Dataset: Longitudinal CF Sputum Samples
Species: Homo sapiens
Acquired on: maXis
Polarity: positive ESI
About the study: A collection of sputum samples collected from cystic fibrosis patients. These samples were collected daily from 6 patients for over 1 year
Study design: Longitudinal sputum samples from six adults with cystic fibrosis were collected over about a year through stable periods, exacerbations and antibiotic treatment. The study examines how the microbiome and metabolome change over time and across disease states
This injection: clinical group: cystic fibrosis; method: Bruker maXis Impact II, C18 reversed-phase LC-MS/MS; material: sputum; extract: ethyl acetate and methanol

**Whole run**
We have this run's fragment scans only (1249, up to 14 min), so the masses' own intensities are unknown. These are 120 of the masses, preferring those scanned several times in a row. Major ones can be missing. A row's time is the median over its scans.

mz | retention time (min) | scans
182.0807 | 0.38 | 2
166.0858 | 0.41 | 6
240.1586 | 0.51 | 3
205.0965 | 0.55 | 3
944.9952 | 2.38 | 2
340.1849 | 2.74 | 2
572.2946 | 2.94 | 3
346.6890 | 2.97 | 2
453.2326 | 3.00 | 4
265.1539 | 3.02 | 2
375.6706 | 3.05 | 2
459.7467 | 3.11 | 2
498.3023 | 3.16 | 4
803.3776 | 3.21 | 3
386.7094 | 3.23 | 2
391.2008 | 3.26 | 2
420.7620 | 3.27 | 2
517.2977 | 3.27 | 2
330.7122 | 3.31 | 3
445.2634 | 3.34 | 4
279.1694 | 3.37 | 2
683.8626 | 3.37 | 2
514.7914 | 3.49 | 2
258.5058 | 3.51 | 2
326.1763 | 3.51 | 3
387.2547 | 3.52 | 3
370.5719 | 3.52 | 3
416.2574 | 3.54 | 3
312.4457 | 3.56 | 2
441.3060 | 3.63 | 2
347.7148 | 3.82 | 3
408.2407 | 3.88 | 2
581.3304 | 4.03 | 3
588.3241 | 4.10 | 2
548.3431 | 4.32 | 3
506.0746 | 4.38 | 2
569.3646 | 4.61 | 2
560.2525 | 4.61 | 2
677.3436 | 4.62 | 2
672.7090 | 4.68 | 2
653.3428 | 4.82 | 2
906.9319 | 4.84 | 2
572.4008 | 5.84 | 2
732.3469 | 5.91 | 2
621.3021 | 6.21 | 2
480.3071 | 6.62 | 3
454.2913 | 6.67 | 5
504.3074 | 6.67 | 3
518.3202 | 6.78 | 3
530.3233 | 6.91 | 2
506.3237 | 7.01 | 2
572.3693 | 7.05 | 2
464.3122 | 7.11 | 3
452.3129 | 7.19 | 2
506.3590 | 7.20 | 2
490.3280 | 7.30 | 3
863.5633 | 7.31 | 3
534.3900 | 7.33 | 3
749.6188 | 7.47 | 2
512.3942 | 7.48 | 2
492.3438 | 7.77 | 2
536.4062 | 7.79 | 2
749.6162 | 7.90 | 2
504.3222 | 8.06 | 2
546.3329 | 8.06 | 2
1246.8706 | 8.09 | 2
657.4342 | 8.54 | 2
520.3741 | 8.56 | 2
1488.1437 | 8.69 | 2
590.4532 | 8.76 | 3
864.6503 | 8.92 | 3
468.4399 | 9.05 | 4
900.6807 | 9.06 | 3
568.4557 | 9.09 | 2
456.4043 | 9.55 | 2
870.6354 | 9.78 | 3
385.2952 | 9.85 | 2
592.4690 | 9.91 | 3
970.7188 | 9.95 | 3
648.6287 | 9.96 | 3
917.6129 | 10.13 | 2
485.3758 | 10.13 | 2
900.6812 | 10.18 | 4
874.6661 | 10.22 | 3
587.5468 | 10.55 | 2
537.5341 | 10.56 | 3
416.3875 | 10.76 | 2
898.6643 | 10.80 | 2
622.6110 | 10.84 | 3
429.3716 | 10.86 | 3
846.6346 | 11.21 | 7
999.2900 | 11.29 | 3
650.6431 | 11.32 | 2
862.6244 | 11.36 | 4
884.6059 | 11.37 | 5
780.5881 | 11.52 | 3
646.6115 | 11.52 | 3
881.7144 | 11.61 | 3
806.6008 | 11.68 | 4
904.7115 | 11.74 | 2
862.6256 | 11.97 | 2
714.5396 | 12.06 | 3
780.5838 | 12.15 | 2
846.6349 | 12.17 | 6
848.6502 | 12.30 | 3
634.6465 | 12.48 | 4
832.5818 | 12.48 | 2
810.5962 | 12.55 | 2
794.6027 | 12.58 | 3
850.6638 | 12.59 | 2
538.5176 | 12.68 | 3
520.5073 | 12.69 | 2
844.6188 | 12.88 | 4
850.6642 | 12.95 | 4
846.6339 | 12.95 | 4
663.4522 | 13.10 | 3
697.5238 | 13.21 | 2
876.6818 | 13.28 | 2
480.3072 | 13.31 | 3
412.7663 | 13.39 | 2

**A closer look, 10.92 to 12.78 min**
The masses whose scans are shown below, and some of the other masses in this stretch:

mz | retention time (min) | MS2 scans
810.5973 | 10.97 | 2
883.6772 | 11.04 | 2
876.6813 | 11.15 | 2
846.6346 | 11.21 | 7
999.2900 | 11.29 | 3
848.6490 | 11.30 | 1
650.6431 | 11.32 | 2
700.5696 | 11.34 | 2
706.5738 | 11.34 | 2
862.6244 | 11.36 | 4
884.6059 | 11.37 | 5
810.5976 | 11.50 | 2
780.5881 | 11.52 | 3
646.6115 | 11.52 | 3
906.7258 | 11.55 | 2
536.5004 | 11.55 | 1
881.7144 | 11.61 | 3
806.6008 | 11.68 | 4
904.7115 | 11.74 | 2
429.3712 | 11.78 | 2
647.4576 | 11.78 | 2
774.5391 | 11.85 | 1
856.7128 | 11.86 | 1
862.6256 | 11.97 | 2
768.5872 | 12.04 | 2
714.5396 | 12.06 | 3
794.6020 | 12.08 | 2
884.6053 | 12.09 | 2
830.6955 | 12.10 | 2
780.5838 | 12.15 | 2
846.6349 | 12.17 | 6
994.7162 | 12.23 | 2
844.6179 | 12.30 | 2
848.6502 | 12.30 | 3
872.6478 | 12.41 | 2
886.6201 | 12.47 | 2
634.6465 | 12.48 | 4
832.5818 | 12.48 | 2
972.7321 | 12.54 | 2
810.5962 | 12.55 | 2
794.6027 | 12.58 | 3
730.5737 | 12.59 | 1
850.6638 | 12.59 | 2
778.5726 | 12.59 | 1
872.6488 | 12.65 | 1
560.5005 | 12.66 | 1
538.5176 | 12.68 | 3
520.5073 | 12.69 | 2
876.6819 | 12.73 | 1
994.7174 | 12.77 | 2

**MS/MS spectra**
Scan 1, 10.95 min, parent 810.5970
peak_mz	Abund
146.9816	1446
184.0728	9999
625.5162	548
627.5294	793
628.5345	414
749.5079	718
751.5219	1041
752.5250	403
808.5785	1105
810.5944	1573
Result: The ion is C44H86NNaO8P+. (p = 0.95).
Annotated peaks:
- 146.9816 C2H5NaO4P+
- 627.5294 C39H72NaO4+
- 751.5219 C41H77NaO8P+
- 810.5944 C44H86NNaO8P+ precursor

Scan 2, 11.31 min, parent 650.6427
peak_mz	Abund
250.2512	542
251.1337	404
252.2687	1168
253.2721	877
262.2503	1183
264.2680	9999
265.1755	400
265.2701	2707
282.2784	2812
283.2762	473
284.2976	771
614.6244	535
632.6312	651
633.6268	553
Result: ceramide; Cer 18:1;O2/24:0; C42H83NO3; [M+H]+. Double-bond positions are not determined.
Annotated peaks:
- 252.2687 C17H34N+
- 264.2680 C18H34N+
- 282.2784 C18H36NO+
- 614.6244 C42H80NO+
- 632.6312 C42H82NO2+

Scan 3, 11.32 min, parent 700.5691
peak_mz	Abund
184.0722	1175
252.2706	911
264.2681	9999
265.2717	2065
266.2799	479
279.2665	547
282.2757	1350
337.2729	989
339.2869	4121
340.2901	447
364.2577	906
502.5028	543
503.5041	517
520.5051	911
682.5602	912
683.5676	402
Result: HexCer 18:1;O2/16:0, C40H77NO8, [M+H]+; hexosylceramide by its class-specific fragments.
Annotated peaks:
- 264.2681 C18H34N+
- 279.2665 C19H35O+
- 337.2729 C21H37O3+
- 682.5602 C40H76NO7+

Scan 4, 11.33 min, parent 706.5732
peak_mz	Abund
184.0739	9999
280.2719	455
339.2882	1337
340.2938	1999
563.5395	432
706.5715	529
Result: ether phosphatidylcholine; PC O-31:0; C39H80NO7P; [M+H]+.
Annotated peaks:
- 339.2882 C21H39O3+
- 563.5395 C37H71O3+
- 706.5715 C39H81NO7P+ precursor

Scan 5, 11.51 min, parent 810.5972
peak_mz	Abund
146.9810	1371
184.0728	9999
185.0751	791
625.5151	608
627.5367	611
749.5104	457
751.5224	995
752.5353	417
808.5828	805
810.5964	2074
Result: The ion is C44H86NNaO8P+. (p = 0.95).
Annotated peaks:
- 146.9810 C2H5NaO4P+
- 751.5224 C41H77NaO8P+
- 810.5964 C44H86NNaO8P+ precursor

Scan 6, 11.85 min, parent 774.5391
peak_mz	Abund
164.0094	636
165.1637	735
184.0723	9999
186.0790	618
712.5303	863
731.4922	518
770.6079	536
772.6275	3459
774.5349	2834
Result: Best ion formula, uncertain: C45H77NO7P+. A better scan would help confirm this. (p = 0.83).
Annotated peaks:
- 164.0094 C4H7NO4P+
- 165.1637 C12H21+
- 774.5349 C45H77NO7P+ precursor

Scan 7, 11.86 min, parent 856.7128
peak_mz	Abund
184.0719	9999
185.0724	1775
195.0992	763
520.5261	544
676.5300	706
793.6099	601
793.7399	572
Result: [M+H]+ of PC O-42:2, C50H98NO7P (rule-based lipid annotation).

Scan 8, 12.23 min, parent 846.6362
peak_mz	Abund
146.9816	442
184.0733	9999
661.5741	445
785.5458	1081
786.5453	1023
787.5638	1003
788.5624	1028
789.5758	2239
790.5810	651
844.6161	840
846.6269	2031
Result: A weak lead: PC O-42:7, C50H88NO7P, [M+H]+. A better scan would help confirm this. (p = 0.69).
Annotated peaks:
- 787.5638 C47H80O7P+
- 789.5758 C47H82O7P+
- 846.6269 C50H89NO7P+ precursor

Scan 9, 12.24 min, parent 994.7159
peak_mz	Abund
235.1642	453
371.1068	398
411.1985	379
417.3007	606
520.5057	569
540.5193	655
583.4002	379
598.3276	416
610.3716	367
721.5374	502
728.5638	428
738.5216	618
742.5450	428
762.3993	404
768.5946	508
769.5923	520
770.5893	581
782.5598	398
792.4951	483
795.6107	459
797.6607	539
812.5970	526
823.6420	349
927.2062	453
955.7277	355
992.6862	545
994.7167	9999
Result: The ion is C54H101NNaO13+. This ion alone may not settle the call. (p = 0.96).
Annotated peaks:
- 411.1985 C19H32NaO8+
- 417.3007 C26H41O4+
- 769.5923 C46H82NaO7+
- 770.5893 C45H81NNaO7+
- 782.5598 C40H80NO13+
- 823.6420 C52H87O7+
- 994.7167 C54H101NNaO13+ precursor

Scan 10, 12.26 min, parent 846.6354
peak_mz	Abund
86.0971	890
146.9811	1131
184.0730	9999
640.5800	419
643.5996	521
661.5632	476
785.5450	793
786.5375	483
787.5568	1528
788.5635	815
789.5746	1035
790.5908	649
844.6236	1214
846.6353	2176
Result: A weak lead: PC O-42:7, C50H88NO7P, [M+H]+. A better scan would help confirm this. (p = 0.69).
Annotated peaks:
- 86.0971 C5H12N+
- 640.5800 C39H79NO3P+
- 643.5996 C43H79O3+
- 789.5746 C47H82O7P+
- 846.6353 C50H89NO7P+ precursor

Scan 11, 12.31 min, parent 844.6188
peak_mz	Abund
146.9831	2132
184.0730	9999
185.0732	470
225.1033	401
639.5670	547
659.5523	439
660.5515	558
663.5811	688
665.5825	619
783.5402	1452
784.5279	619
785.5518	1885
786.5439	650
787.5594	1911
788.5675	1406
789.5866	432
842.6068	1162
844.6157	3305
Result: A weak lead: PC 42:6, C50H88NO8P, [M+H-H2O]+. (p = 0.58).
Annotated peaks:
- 146.9831 C4H4O4P+
- 639.5670 C43H75O3+
- 660.5515 C48H70N+
- 663.5811 C42H80O3P+
- 786.5439 C46H77NO7P+
- 787.5594 C47H80O7P+
- 788.5675 C47H81O7P+•
- 844.6157 C50H87NO7P+ precursor

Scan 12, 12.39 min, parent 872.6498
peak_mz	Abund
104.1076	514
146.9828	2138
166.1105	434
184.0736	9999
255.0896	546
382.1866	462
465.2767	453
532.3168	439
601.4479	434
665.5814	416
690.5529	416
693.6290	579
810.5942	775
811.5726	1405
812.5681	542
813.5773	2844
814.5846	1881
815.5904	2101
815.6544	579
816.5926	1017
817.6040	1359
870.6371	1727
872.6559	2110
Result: Best ion formula, uncertain: C50H92NNaO7P+. This ion alone may not settle the call. (p = 0.62).
Annotated peaks:
- 104.1076 C5H14NO+
- 532.3168 C28H48NNaO5P+
- 690.5529 C40H78NNaO4P+
- 813.5773 C47H83NaO7P+
- 814.5846 C47H84NaO7P+•
- 815.5904 C47H85NaO7P+
- 817.6040 C47H87NaO7P+
- 872.6559 C50H92NNaO7P+ precursor

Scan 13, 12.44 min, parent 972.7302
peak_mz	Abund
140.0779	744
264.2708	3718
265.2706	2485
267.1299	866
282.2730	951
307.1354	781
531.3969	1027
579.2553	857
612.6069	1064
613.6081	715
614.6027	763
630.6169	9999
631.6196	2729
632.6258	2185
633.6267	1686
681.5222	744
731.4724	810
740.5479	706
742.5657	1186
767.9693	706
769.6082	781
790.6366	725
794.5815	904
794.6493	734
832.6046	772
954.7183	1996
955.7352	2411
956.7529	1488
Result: Probably Hex2Cer 42:2;O2, C54H101NO13, as [M+H]+.

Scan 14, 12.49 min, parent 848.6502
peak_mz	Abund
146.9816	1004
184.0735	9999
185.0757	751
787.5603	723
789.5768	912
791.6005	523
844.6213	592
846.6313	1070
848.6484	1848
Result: A weak lead: PC O-42:6, C50H90NO7P, [M+H]+. A better scan would help confirm this. (p = 0.69).
Annotated peaks:
- 789.5768 C47H82O7P+
- 848.6484 C50H91NO7P+ precursor

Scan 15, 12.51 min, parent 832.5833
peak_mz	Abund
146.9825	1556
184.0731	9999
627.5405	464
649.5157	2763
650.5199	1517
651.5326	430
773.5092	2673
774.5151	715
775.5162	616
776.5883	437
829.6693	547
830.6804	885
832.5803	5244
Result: Best ion formula, uncertain: C46H84NNaO8P+. (p = 0.61). Class: Glycerophospholipids.
Annotated peaks:
- 773.5092 C43H75NaO8P+
- 776.5883 C44H84NNaO6P+
- 832.5803 C46H84NNaO8P+ precursor

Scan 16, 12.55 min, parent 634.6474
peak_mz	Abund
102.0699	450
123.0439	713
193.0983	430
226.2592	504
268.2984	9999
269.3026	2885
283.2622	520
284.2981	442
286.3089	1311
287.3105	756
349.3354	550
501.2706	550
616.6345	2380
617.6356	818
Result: C42H84NO2+; most likely C42H83NO2 as [M+H]+. No structure assigned. (p = 0.79).
Annotated peaks:
- 268.2984 C18H38N+
- 283.2622 C18H35O2+
- 286.3089 C18H40NO+

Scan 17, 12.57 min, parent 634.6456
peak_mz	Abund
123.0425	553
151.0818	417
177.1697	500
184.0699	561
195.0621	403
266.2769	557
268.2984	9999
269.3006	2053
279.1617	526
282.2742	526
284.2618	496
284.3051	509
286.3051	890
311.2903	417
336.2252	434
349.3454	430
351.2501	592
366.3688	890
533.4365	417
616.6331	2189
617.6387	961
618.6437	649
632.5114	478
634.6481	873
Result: Best ion formula, uncertain: C42H84NO2+. (p = 0.78).
Annotated peaks:
- 268.2984 C18H38N+
- 349.3454 C24H45O+
- 634.6481 C42H84NO2+ precursor

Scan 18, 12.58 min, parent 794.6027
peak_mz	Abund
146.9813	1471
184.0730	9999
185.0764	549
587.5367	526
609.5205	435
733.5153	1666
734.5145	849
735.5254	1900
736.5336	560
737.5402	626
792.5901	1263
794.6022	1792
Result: C46H85NO7P+; most likely C46H84NO7P as [M+H]+. No structure assigned. A better scan would help confirm this. (p = 0.88).
Annotated peaks:
- 587.5367 C39H71O3+
- 794.6022 C46H85NO7P+ precursor

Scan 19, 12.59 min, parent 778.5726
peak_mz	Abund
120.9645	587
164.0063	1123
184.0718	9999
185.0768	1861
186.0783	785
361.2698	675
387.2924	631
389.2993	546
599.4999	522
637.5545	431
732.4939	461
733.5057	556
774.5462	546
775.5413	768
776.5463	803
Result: Best ion formula, uncertain: C45H81NO7P+. (p = 0.74). Class: Glycerophospholipids.
Annotated peaks:
- 599.4999 C39H67O4+
- 637.5545 C43H73O3+

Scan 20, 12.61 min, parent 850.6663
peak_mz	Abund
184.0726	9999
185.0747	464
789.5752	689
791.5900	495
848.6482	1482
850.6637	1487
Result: C50H93NO7P+; most likely C50H92NO7P as [M+H]+. No structure assigned. (p = 0.75).
Annotated peaks:
- 791.5900 C47H84O7P+
- 850.6637 C50H93NO7P+ precursor

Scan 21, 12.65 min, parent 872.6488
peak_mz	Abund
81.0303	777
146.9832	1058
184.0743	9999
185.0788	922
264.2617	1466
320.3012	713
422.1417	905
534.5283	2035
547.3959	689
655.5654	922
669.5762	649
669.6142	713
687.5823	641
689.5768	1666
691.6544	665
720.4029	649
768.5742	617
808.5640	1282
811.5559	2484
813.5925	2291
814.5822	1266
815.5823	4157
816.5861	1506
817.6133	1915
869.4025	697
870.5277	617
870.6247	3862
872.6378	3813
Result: Best ion formula, uncertain: C50H92NNaO7P+. This ion alone may not settle the call. (p = 0.73).
Annotated peaks:
- 81.0303 C3H6NaO+
- 146.9832 C4H4O4P+
- 655.5654 C43H75O4+
- 669.5762 C42H78NaO4+
- 691.6544 C43H88NaO4+
- 814.5822 C47H84NaO7P+•

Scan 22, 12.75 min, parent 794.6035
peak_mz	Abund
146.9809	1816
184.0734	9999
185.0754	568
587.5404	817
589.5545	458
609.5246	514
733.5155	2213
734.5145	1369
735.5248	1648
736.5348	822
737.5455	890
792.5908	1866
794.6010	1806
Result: A weak lead: PC O-38:5, C46H84NO7P, [M+H]+. A better scan would help confirm this. (p = 0.69).
Annotated peaks:
- 587.5404 C39H71O3+
- 589.5545 C39H73O3+
- 609.5246 C41H69O3+
- 737.5455 C43H78O7P+
- 794.6010 C46H85NO7P+ precursor

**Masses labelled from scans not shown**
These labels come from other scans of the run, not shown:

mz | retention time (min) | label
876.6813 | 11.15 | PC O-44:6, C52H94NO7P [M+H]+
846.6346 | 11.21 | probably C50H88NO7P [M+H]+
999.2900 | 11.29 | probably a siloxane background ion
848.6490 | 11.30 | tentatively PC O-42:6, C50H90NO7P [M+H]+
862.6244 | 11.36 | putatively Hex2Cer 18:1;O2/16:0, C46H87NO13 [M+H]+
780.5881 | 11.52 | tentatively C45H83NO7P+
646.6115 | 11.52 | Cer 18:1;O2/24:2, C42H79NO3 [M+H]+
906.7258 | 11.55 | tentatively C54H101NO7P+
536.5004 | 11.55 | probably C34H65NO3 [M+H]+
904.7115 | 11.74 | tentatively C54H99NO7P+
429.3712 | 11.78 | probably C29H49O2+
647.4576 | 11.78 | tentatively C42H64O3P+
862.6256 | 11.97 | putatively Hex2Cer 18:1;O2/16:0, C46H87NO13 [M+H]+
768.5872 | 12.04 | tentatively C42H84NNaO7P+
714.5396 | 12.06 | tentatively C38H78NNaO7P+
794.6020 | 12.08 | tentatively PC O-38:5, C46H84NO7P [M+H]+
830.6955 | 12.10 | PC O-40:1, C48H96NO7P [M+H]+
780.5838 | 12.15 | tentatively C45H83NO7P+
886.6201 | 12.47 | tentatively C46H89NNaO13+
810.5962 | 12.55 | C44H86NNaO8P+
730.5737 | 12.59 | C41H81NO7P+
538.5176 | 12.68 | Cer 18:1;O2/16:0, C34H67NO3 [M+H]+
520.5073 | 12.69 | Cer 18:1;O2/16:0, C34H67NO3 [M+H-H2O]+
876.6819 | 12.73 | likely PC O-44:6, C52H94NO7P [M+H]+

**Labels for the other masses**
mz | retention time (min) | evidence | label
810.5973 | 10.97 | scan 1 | C44H86NNaO8P+
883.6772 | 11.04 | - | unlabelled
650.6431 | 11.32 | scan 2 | Cer 18:1;O2/24:0, C42H83NO3 [M+H]+
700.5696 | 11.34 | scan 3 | HexCer 18:1;O2/16:0, C40H77NO8 [M+H]+
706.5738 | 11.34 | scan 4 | PC O-31:0, C39H80NO7P [M+H]+
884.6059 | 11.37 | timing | probably [M+Na]+ of the molecule that gives 862.6244 (putatively Hex2Cer 18:1;O2/16:0)
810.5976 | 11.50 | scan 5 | C44H86NNaO8P+
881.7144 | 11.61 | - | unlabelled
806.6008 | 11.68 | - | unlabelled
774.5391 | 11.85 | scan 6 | tentatively C45H77NO7P+
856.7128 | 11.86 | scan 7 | PC O-42:2, C50H98NO7P [M+H]+
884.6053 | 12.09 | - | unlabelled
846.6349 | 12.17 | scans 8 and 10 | tentatively PC O-42:7, C50H88NO7P [M+H]+
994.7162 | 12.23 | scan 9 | probably C54H101NNaO13+
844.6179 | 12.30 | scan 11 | tentatively PC 42:6, C50H88NO8P [M+H-H2O]+
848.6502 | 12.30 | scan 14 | tentatively PC O-42:6, C50H90NO7P [M+H]+
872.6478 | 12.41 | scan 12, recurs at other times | tentatively C50H92NNaO7P+ (perhaps background, or a peak's tail)
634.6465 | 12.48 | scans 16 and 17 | probably C42H83NO2 [M+H]+
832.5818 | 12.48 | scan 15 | tentatively C46H84NNaO8P+
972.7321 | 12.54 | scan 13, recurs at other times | likely Hex2Cer 42:2;O2, C54H101NO13 [M+H]+ (perhaps background, or a peak's tail)
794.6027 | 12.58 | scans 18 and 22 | tentatively PC O-38:5, C46H84NO7P [M+H]+
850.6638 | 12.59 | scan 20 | probably C50H92NO7P [M+H]+
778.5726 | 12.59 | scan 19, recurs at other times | tentatively C45H81NO7P+ (perhaps background, or a peak's tail)
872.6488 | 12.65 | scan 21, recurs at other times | tentatively C50H92NNaO7P+ (perhaps background, or a peak's tail)
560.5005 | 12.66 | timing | probably [M+Na]+ of the molecule that gives 538.5176 (Cer 18:1;O2/16:0)
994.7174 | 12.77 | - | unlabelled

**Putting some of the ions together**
- At 11.36 min, 2 masses probably come from one molecule, putatively Hex2Cer 18:1;O2/16:0 (C46H87NO13): 862.6244 [M+H]+ and 884.6059 [M+Na]+.
- At 12.68 min, 2 masses probably come from one molecule, Cer 18:1;O2/16:0 (C34H67NO3): 538.5176 [M+H]+ and 560.5005 [M+Na]+.